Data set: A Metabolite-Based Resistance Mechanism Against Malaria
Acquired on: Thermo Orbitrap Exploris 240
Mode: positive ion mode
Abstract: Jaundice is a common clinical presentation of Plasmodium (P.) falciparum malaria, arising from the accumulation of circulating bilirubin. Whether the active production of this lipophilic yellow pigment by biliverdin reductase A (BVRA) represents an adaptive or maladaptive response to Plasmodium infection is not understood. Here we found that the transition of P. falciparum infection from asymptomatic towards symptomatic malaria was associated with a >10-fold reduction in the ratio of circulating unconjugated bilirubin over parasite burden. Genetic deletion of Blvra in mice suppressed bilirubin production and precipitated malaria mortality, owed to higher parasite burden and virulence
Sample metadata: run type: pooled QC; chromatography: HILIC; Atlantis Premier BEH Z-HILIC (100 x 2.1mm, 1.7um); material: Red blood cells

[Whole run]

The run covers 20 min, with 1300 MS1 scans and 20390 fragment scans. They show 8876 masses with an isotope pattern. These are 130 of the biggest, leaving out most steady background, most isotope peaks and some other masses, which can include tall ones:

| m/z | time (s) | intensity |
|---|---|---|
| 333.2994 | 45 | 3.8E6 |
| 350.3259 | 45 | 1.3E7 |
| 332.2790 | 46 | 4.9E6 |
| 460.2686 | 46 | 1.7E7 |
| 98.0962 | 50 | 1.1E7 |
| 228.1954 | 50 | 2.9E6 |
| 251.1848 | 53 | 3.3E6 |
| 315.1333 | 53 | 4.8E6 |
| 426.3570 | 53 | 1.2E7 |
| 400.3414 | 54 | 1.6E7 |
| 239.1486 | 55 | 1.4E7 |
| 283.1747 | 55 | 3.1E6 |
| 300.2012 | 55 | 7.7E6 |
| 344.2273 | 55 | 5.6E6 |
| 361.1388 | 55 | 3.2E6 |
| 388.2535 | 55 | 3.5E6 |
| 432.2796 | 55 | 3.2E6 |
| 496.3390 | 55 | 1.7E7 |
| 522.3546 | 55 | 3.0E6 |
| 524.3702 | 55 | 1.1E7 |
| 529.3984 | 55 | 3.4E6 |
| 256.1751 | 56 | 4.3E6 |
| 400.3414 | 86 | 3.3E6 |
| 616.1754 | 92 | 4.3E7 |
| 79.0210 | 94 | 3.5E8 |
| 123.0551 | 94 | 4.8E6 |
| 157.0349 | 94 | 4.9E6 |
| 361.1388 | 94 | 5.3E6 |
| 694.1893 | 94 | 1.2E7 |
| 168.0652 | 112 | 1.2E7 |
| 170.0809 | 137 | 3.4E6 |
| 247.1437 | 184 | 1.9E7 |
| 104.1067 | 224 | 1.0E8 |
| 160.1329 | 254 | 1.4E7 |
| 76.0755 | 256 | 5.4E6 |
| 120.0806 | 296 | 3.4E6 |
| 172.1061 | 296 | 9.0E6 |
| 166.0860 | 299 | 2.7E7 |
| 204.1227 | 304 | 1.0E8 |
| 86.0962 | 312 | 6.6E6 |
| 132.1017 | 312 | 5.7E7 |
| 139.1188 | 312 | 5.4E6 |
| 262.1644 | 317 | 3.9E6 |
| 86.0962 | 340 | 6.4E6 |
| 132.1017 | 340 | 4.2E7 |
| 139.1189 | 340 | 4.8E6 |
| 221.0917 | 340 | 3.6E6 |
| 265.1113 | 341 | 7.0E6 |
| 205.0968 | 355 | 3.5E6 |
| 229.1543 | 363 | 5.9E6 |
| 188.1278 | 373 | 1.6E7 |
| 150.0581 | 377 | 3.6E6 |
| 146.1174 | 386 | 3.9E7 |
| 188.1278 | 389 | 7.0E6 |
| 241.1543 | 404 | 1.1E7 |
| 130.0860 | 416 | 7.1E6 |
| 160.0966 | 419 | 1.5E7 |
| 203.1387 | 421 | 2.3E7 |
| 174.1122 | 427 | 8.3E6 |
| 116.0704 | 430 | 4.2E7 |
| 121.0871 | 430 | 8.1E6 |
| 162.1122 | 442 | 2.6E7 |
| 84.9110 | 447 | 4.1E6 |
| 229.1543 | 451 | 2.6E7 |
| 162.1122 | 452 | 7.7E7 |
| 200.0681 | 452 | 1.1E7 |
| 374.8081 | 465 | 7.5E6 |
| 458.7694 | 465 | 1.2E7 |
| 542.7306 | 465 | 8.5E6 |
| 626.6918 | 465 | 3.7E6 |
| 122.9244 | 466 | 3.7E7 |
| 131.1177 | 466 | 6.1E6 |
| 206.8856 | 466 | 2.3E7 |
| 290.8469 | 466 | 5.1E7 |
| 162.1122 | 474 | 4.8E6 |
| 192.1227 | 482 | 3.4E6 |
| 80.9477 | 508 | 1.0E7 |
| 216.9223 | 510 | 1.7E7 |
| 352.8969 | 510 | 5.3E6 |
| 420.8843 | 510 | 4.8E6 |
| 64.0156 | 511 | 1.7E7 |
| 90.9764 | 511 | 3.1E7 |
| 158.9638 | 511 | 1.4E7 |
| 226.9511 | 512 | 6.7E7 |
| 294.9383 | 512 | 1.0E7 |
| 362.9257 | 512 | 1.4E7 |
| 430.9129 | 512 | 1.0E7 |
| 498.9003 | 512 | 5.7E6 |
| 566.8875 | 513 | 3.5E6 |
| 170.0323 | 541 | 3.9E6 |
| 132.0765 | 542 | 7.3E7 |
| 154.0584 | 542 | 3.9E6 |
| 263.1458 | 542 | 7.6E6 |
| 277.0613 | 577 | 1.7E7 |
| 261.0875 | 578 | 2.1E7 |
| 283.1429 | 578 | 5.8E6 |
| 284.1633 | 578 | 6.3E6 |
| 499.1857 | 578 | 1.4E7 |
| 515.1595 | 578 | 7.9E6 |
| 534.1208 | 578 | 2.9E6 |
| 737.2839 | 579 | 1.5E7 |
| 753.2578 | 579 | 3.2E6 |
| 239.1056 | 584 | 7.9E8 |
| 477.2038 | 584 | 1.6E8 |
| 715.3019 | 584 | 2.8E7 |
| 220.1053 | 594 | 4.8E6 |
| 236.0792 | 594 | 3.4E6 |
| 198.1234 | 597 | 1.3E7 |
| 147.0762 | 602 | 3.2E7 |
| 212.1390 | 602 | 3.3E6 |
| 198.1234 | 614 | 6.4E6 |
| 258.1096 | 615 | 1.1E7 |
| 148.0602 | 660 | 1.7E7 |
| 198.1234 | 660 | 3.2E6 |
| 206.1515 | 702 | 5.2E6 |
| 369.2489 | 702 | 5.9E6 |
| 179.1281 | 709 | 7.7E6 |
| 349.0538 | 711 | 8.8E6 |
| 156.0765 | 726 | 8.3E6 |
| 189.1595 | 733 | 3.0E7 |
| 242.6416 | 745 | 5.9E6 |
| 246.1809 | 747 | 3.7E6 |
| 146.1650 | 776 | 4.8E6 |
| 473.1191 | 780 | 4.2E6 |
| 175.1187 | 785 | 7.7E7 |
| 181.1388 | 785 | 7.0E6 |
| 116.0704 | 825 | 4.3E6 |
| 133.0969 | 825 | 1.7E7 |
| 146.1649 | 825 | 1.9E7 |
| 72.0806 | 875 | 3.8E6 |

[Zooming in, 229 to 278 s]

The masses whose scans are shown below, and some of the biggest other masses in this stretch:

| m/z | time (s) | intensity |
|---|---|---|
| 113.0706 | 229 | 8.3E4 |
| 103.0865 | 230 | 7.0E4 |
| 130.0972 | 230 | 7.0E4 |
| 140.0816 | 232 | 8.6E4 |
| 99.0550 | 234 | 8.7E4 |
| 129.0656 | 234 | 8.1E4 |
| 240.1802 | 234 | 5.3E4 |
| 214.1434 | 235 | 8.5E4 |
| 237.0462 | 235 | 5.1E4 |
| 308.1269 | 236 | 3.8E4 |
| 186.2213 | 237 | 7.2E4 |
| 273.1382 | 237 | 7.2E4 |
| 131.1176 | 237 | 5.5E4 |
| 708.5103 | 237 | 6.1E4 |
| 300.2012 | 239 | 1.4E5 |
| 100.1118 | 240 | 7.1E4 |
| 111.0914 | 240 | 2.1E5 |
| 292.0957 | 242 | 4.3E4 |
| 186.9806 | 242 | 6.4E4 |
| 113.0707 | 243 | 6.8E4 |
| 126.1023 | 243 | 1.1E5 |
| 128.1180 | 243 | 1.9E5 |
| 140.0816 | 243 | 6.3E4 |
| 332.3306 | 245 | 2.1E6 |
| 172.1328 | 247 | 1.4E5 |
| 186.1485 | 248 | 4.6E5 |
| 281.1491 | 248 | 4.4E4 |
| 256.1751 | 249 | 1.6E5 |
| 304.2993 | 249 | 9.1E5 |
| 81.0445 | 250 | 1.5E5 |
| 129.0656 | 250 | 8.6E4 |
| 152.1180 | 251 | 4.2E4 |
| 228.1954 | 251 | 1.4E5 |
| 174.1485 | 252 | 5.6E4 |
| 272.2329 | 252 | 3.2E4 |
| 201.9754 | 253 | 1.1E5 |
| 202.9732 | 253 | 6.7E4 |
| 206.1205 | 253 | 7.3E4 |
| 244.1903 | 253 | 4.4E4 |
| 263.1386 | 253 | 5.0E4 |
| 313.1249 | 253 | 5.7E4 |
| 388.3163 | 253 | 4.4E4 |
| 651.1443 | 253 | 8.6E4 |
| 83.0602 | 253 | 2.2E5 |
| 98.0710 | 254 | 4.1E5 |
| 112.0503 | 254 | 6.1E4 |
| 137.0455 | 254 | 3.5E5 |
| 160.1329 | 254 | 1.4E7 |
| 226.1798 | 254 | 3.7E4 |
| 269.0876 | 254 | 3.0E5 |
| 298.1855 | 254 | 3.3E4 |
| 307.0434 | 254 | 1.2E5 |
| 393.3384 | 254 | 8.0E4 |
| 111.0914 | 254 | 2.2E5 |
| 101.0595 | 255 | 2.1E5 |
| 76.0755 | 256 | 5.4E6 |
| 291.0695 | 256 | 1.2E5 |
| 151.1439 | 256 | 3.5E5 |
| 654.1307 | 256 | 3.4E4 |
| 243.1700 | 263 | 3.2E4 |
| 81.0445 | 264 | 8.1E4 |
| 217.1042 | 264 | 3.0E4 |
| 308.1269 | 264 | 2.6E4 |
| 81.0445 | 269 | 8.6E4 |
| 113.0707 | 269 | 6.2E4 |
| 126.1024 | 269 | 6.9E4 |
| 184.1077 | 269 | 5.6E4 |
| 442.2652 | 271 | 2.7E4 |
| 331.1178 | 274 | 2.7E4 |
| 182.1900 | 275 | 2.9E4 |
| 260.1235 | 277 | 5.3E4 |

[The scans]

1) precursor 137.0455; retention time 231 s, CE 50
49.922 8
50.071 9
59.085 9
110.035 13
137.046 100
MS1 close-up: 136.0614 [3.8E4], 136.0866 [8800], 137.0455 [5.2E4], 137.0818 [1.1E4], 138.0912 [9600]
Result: C5H5N4O+; most likely C5H4N4O as [M+H]+. No structure assigned.

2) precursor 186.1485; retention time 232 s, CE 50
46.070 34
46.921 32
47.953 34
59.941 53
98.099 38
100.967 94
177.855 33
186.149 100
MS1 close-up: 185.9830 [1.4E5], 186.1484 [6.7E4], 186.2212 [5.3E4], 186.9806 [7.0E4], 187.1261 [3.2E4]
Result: Best ion formula, uncertain: C10H20NO2+. This scan alone may not settle the call. Much of the strong signal is not assigned to this ion. The spectrum may be mixed.

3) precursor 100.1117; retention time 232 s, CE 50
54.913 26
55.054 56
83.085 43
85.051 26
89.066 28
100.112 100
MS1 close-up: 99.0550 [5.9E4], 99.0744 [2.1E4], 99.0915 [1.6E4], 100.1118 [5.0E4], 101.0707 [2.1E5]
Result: Composition C6H14N+; not identified further. Confidence 1.00.
Peaks:
m/z 55.054 C4H7+ loss of C2H7N
m/z 83.085 C6H11+ loss of NH3
m/z 100.112 C6H14N+ precursor

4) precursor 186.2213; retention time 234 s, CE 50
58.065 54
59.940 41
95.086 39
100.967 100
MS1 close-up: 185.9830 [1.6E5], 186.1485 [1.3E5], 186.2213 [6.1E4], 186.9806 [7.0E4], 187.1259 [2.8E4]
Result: Composition C12H28N+; not identified further. The spectrum may be mixed.

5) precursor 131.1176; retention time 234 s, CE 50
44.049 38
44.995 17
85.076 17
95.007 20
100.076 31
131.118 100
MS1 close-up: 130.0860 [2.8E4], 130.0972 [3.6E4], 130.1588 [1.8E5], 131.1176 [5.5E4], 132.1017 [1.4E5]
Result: C6H15N2O+; most likely C6H14N2O as [M+H]+. No structure assigned. Confidence 0.87.
Peaks:
m/z 44.049 C2H6N+ loss of C4H9NO
m/z 85.076 C4H9N2+ loss of C2H6O
m/z 100.076 C5H10NO+ loss of CH5N
m/z 131.118 C6H15N2O+ precursor
Ranked candidates for C6H14N2O [M+H]+:
1-Piperazineethanol, OCCN1CCNCC1, p=7%
N,N-dimethyl-3-(methylamino)propanamide, CNCCC(=O)N(C)C, p=3%
something else, p=90%

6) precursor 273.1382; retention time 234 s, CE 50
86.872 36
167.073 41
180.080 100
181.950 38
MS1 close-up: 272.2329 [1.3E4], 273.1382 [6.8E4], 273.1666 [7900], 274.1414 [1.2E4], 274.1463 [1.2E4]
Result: Composition C19H17N2+; not identified further. This scan alone may not settle the call. Confidence 0.94.
Peaks:
m/z 167.073 C12H9N+•
m/z 180.080 C13H10N+ loss of C6H7N
Ranked candidates for C19H16N2 [M+H]+:
N,N'-diphenylbenzenecarboximidamide, c1ccc(N=C(Nc2ccccc2)c2ccccc2)cc1, p=12%
N-(benzhydrylideneamino)aniline, c1ccc(NN=C(c2ccccc2)c2ccccc2)cc1, p=3%
something else, p=85%

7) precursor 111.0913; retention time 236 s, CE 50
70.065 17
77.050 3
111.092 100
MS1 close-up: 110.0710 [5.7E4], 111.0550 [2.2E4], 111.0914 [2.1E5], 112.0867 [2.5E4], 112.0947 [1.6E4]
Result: Composition C6H11N2+; not identified further. This scan alone may not settle the call. Confidence 0.98.
Peaks:
m/z 70.065 C4H8N+ loss of C2H3N
m/z 111.092 C6H11N2+ precursor

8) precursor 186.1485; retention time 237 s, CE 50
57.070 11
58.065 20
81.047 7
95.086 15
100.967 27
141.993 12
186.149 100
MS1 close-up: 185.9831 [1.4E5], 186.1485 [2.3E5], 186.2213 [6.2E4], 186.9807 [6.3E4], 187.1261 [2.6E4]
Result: Composition C10H20NO2+; not identified further. Confidence 1.00. The spectrum may be mixed.
Peaks:
m/z 57.070 C4H9+ loss of C6H11NO2
m/z 58.065 C3H8N+ loss of C7H12O2
m/z 95.086 C7H11+ loss of C3H9NO2
m/z 186.149 C10H20NO2+ precursor

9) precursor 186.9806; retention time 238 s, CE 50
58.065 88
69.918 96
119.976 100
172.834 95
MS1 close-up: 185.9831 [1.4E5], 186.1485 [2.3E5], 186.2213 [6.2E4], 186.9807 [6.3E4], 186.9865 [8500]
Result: Reads as inorganic or metal-containing ion. Confidence 0.65. The spectrum may be mixed.

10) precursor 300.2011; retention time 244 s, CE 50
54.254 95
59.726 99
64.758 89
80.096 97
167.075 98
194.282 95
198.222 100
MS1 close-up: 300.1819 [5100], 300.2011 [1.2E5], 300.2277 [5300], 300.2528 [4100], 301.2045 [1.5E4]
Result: Best ion formula, uncertain: C12H30NO7+. This scan alone may not settle the call. Much of the strong signal is not assigned to this ion.

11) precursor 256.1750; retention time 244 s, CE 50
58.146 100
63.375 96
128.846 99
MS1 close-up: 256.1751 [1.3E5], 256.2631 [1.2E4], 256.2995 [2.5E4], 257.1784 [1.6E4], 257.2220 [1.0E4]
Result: Best ion formula, uncertain: C10H26NO6+. This scan alone may not settle the call. Much of the strong signal is not assigned to this ion.

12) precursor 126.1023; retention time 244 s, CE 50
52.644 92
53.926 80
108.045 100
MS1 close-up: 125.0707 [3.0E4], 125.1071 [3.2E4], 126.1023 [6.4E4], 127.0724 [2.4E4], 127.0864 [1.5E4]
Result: Best ion formula, uncertain: C6H12N3+. This scan alone may not settle the call. Much of the strong signal is not assigned to this ion.

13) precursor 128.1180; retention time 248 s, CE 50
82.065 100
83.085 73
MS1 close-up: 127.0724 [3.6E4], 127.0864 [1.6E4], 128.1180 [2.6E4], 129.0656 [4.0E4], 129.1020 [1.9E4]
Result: Composition C6H14N3+; not identified further. Confidence 0.98.
Peaks:
m/z 82.065 C5H8N+ loss of CH6N2

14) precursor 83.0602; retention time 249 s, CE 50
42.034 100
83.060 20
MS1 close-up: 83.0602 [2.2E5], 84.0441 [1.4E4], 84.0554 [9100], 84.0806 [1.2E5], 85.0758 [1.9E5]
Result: Composition C4H7N2+; not identified further. Confidence 0.99.
Peaks:
m/z 42.034 C2H4N+ loss of C2H3N
m/z 83.060 C4H7N2+ precursor

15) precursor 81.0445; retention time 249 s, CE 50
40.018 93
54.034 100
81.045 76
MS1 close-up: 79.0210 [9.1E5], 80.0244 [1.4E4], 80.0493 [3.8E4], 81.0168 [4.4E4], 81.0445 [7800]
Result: Composition C4H5N2+; not identified further. Confidence 0.99.
Peaks:
m/z 40.018 C2H2N+ loss of C2H3N
m/z 54.034 C3H4N+ loss of HCN
m/z 81.045 C4H5N2+ precursor

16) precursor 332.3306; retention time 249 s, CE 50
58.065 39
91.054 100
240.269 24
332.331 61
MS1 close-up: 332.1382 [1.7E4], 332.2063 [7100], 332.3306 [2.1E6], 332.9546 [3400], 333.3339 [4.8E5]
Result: Benzyl-dimethyl-tetradecylammonium, CCCCCCCCCCCCCC[N+](C)(C)Cc1ccccc1 or a close isomer (C23H42N, [M]+). Confidence 0.97. Class: Benzene and substituted derivatives.
Peaks:
m/z 58.065 C3H8N+
m/z 91.054 C7H7+
m/z 240.269 C16H34N+ loss of C7H8
m/z 332.331 C23H42N+ precursor

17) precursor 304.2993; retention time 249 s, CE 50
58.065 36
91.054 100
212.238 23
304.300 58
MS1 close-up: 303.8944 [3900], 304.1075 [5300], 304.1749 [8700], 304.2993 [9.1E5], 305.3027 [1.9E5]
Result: Composition C21H38N+; not identified further. Confidence 1.00. Class: Benzene and substituted derivatives.
Peaks:
m/z 58.065 C3H8N+
m/z 91.054 C7H7+
m/z 212.238 C14H30N+ loss of C7H8
m/z 304.300 C21H38N+ precursor

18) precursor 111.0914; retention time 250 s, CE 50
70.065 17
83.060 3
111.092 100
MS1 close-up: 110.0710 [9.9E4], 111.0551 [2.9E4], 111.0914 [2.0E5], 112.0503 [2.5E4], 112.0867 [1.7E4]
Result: Composition C6H11N2+; not identified further. Confidence 1.00.
Peaks:
m/z 70.065 C4H8N+ loss of C2H3N
m/z 83.060 C4H7N2+ loss of C2H4
m/z 111.092 C6H11N2+ precursor

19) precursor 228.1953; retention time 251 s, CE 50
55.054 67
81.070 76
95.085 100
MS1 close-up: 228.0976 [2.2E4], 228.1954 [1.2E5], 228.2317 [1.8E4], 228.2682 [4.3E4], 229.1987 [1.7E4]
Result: Composition C13H26NO2+; not identified further. Confidence 1.00.
Peaks:
m/z 55.054 C4H7+ loss of C9H19NO2
m/z 81.070 C6H9+ loss of C7H17NO2
m/z 95.085 C7H11+ loss of C6H15NO2
Ranked candidates for C13H22O2 [M+NH4]+:
Neryl propionate, CCC(=O)OCC=C(C)CCC=C(C)C, p=35%
something else, p=65%

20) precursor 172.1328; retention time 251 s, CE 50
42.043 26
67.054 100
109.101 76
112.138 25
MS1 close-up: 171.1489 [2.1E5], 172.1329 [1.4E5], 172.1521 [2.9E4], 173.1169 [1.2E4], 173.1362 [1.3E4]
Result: Composition C9H18NO2+; not identified further. Confidence 0.99.
Peaks:
m/z 67.054 C5H7+ loss of C4H11NO2
m/z 109.101 C8H13+ loss of CH5NO2

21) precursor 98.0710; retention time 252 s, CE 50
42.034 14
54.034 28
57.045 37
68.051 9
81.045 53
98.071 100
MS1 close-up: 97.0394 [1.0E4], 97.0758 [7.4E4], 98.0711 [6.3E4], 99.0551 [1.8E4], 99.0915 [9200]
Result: Composition C4H8N3+; not identified further. Confidence 1.00.
Peaks:
m/z 42.034 C2H4N+ loss of C2H4N2
m/z 54.034 C3H4N+ loss of CH4N2
m/z 57.045 C2H5N2+ loss of C2H3N
m/z 81.045 C4H5N2+ loss of NH3
m/z 98.071 C4H8N3+ precursor

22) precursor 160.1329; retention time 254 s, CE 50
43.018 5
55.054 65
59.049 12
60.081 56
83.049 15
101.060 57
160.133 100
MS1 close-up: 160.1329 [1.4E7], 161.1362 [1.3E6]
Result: Composition C8H18NO2+; not identified further. Confidence 1.00.
Peaks:
m/z 43.018 C2H3O+ loss of C6H15NO
m/z 55.054 C4H7+ loss of C4H11NO2
m/z 59.049 C3H7O+ loss of C5H11NO
m/z 60.081 C3H10N+ loss of C5H8O2
m/z 83.049 C5H7O+
m/z 101.060 C5H9O2+ loss of C3H9N
m/z 160.133 C8H18NO2+ precursor

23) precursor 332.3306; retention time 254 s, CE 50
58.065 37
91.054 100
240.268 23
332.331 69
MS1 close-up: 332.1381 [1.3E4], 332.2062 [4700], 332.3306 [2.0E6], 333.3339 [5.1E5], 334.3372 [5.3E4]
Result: Benzyl-dimethyl-tetradecylammonium, CCCCCCCCCCCCCC[N+](C)(C)Cc1ccccc1 or a close isomer (C23H42N, [M]+). Confidence 0.97. Class: Benzene and substituted derivatives.
Peaks:
m/z 58.065 C3H8N+
m/z 91.054 C7H7+
m/z 240.268 C16H34N+ loss of C7H8
m/z 332.331 C23H42N+ precursor

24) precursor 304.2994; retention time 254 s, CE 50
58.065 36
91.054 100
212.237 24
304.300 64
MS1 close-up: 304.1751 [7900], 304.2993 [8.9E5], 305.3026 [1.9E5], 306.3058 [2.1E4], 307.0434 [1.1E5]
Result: Composition C21H38N+; not identified further. Confidence 1.00. Class: Benzene and substituted derivatives.
Peaks:
m/z 58.065 C3H8N+
m/z 91.054 C7H7+
m/z 212.237 C14H30N+ loss of C7H8
m/z 304.300 C21H38N+ precursor

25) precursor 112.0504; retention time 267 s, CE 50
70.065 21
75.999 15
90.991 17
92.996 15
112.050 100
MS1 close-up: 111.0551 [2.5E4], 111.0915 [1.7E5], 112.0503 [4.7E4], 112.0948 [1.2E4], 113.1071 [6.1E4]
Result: Best ion formula, uncertain: C4H6N3O+.

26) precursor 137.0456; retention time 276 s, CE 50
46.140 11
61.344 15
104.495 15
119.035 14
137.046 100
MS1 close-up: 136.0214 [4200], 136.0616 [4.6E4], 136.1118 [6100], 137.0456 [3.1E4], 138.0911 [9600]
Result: Composition C5H5N4O+; not identified further. This scan alone may not settle the call.

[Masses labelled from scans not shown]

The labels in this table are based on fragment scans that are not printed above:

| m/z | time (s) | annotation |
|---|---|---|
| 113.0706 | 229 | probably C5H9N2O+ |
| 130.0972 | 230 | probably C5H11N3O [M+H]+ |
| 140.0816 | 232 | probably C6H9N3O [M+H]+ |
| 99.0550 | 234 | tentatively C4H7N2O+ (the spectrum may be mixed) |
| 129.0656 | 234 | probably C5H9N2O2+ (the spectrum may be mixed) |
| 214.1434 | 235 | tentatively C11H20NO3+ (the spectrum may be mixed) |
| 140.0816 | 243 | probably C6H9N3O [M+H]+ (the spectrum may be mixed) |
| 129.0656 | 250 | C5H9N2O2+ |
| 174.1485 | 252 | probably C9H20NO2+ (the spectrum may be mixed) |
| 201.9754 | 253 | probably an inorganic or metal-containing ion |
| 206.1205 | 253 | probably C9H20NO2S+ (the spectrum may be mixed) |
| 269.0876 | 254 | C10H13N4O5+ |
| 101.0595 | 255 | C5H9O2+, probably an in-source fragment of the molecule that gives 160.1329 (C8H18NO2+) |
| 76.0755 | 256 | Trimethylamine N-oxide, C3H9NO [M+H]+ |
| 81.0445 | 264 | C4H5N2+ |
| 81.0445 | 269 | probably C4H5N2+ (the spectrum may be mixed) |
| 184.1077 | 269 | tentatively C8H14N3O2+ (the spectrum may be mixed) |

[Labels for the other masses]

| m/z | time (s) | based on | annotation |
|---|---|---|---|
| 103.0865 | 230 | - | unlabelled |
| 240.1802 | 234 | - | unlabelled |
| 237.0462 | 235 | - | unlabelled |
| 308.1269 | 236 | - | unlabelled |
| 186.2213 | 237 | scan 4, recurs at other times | probably C12H28N+ (the spectrum may be mixed) (perhaps background, or a peak's tail) |
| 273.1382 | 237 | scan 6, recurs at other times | probably C19H17N2+ (perhaps background, or a peak's tail) |
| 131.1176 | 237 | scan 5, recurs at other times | probably C6H14N2O [M+H]+ (perhaps background, or a peak's tail) |
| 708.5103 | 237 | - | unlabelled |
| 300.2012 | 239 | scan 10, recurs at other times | tentatively C12H30NO7+ (the spectrum may be mixed) (perhaps background, or a peak's tail) |
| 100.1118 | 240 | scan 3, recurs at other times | C6H14N+ (perhaps background, or a peak's tail) |
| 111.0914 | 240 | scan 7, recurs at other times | probably C6H11N2+ (perhaps background, or a peak's tail) |
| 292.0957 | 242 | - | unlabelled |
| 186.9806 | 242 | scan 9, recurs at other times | probably an inorganic or metal-containing ion (perhaps background, or a peak's tail) |
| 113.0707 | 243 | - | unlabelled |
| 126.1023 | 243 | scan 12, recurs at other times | tentatively C6H12N3+ (the spectrum may be mixed) (perhaps background, or a peak's tail) |
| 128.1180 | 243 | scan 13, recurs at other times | C6H14N3+ (perhaps background, or a peak's tail) |
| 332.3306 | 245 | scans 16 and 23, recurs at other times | Benzyl-dimethyl-tetradecylammonium or an isomer, C23H42N [M]+, usually a lab contaminant (perhaps background, or a peak's tail) |
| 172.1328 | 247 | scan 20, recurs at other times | C9H18NO2+ (perhaps background, or a peak's tail) |
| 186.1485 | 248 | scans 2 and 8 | tentatively C10H20NO2+ (the spectrum may be mixed) |
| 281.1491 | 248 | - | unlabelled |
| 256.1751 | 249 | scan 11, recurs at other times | tentatively C10H26NO6+ (the spectrum may be mixed) (perhaps background, or a peak's tail) |
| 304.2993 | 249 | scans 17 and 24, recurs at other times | C21H38N+ (perhaps background, or a peak's tail) |
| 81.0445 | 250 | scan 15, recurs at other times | C4H5N2+ (perhaps background, or a peak's tail) |
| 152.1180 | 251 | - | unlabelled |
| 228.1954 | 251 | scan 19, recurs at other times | C13H26NO2+ (perhaps background, or a peak's tail) |
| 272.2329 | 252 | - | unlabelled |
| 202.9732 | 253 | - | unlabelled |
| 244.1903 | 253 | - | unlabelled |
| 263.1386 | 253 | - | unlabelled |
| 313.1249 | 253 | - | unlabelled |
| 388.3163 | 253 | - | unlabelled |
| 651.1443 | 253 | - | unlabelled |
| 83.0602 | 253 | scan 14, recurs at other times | C4H7N2+ (perhaps background, or a peak's tail) |
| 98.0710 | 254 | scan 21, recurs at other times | C4H8N3+ (perhaps background, or a peak's tail) |
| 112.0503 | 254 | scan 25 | tentatively C4H6N3O+ |
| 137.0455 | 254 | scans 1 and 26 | probably C5H4N4O [M+H]+ |
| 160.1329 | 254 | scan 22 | C8H18NO2+ |
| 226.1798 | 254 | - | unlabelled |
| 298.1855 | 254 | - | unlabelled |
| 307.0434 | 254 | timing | probably [M+K]+ of the molecule that gives 269.0876 (C10H12N4O5) |
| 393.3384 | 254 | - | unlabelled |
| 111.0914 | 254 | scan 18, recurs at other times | C6H11N2+ (perhaps background, or a peak's tail) |
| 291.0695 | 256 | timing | probably [M+Na]+ of the molecule that gives 269.0876 (C10H12N4O5) |
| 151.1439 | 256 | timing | probably [2M+H]+ of the molecule that gives 76.0755 (Trimethylamine N-oxide) |
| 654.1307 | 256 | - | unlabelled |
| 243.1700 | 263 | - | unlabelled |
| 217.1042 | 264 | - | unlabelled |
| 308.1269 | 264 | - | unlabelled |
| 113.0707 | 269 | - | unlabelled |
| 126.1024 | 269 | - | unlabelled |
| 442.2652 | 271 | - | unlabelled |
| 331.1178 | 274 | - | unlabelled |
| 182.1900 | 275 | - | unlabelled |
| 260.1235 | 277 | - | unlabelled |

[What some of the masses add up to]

- At 254 s, 3 masses probably come from one molecule, C10H12N4O5: 269.0876 [M+H]+, 291.0695 [M+Na]+ and 307.0434 [M+K]+.
- At 256 s, 2 masses probably come from one molecule, Trimethylamine N-oxide (C3H9NO): 76.0755 [M+H]+ and 151.1439 [2M+H]+.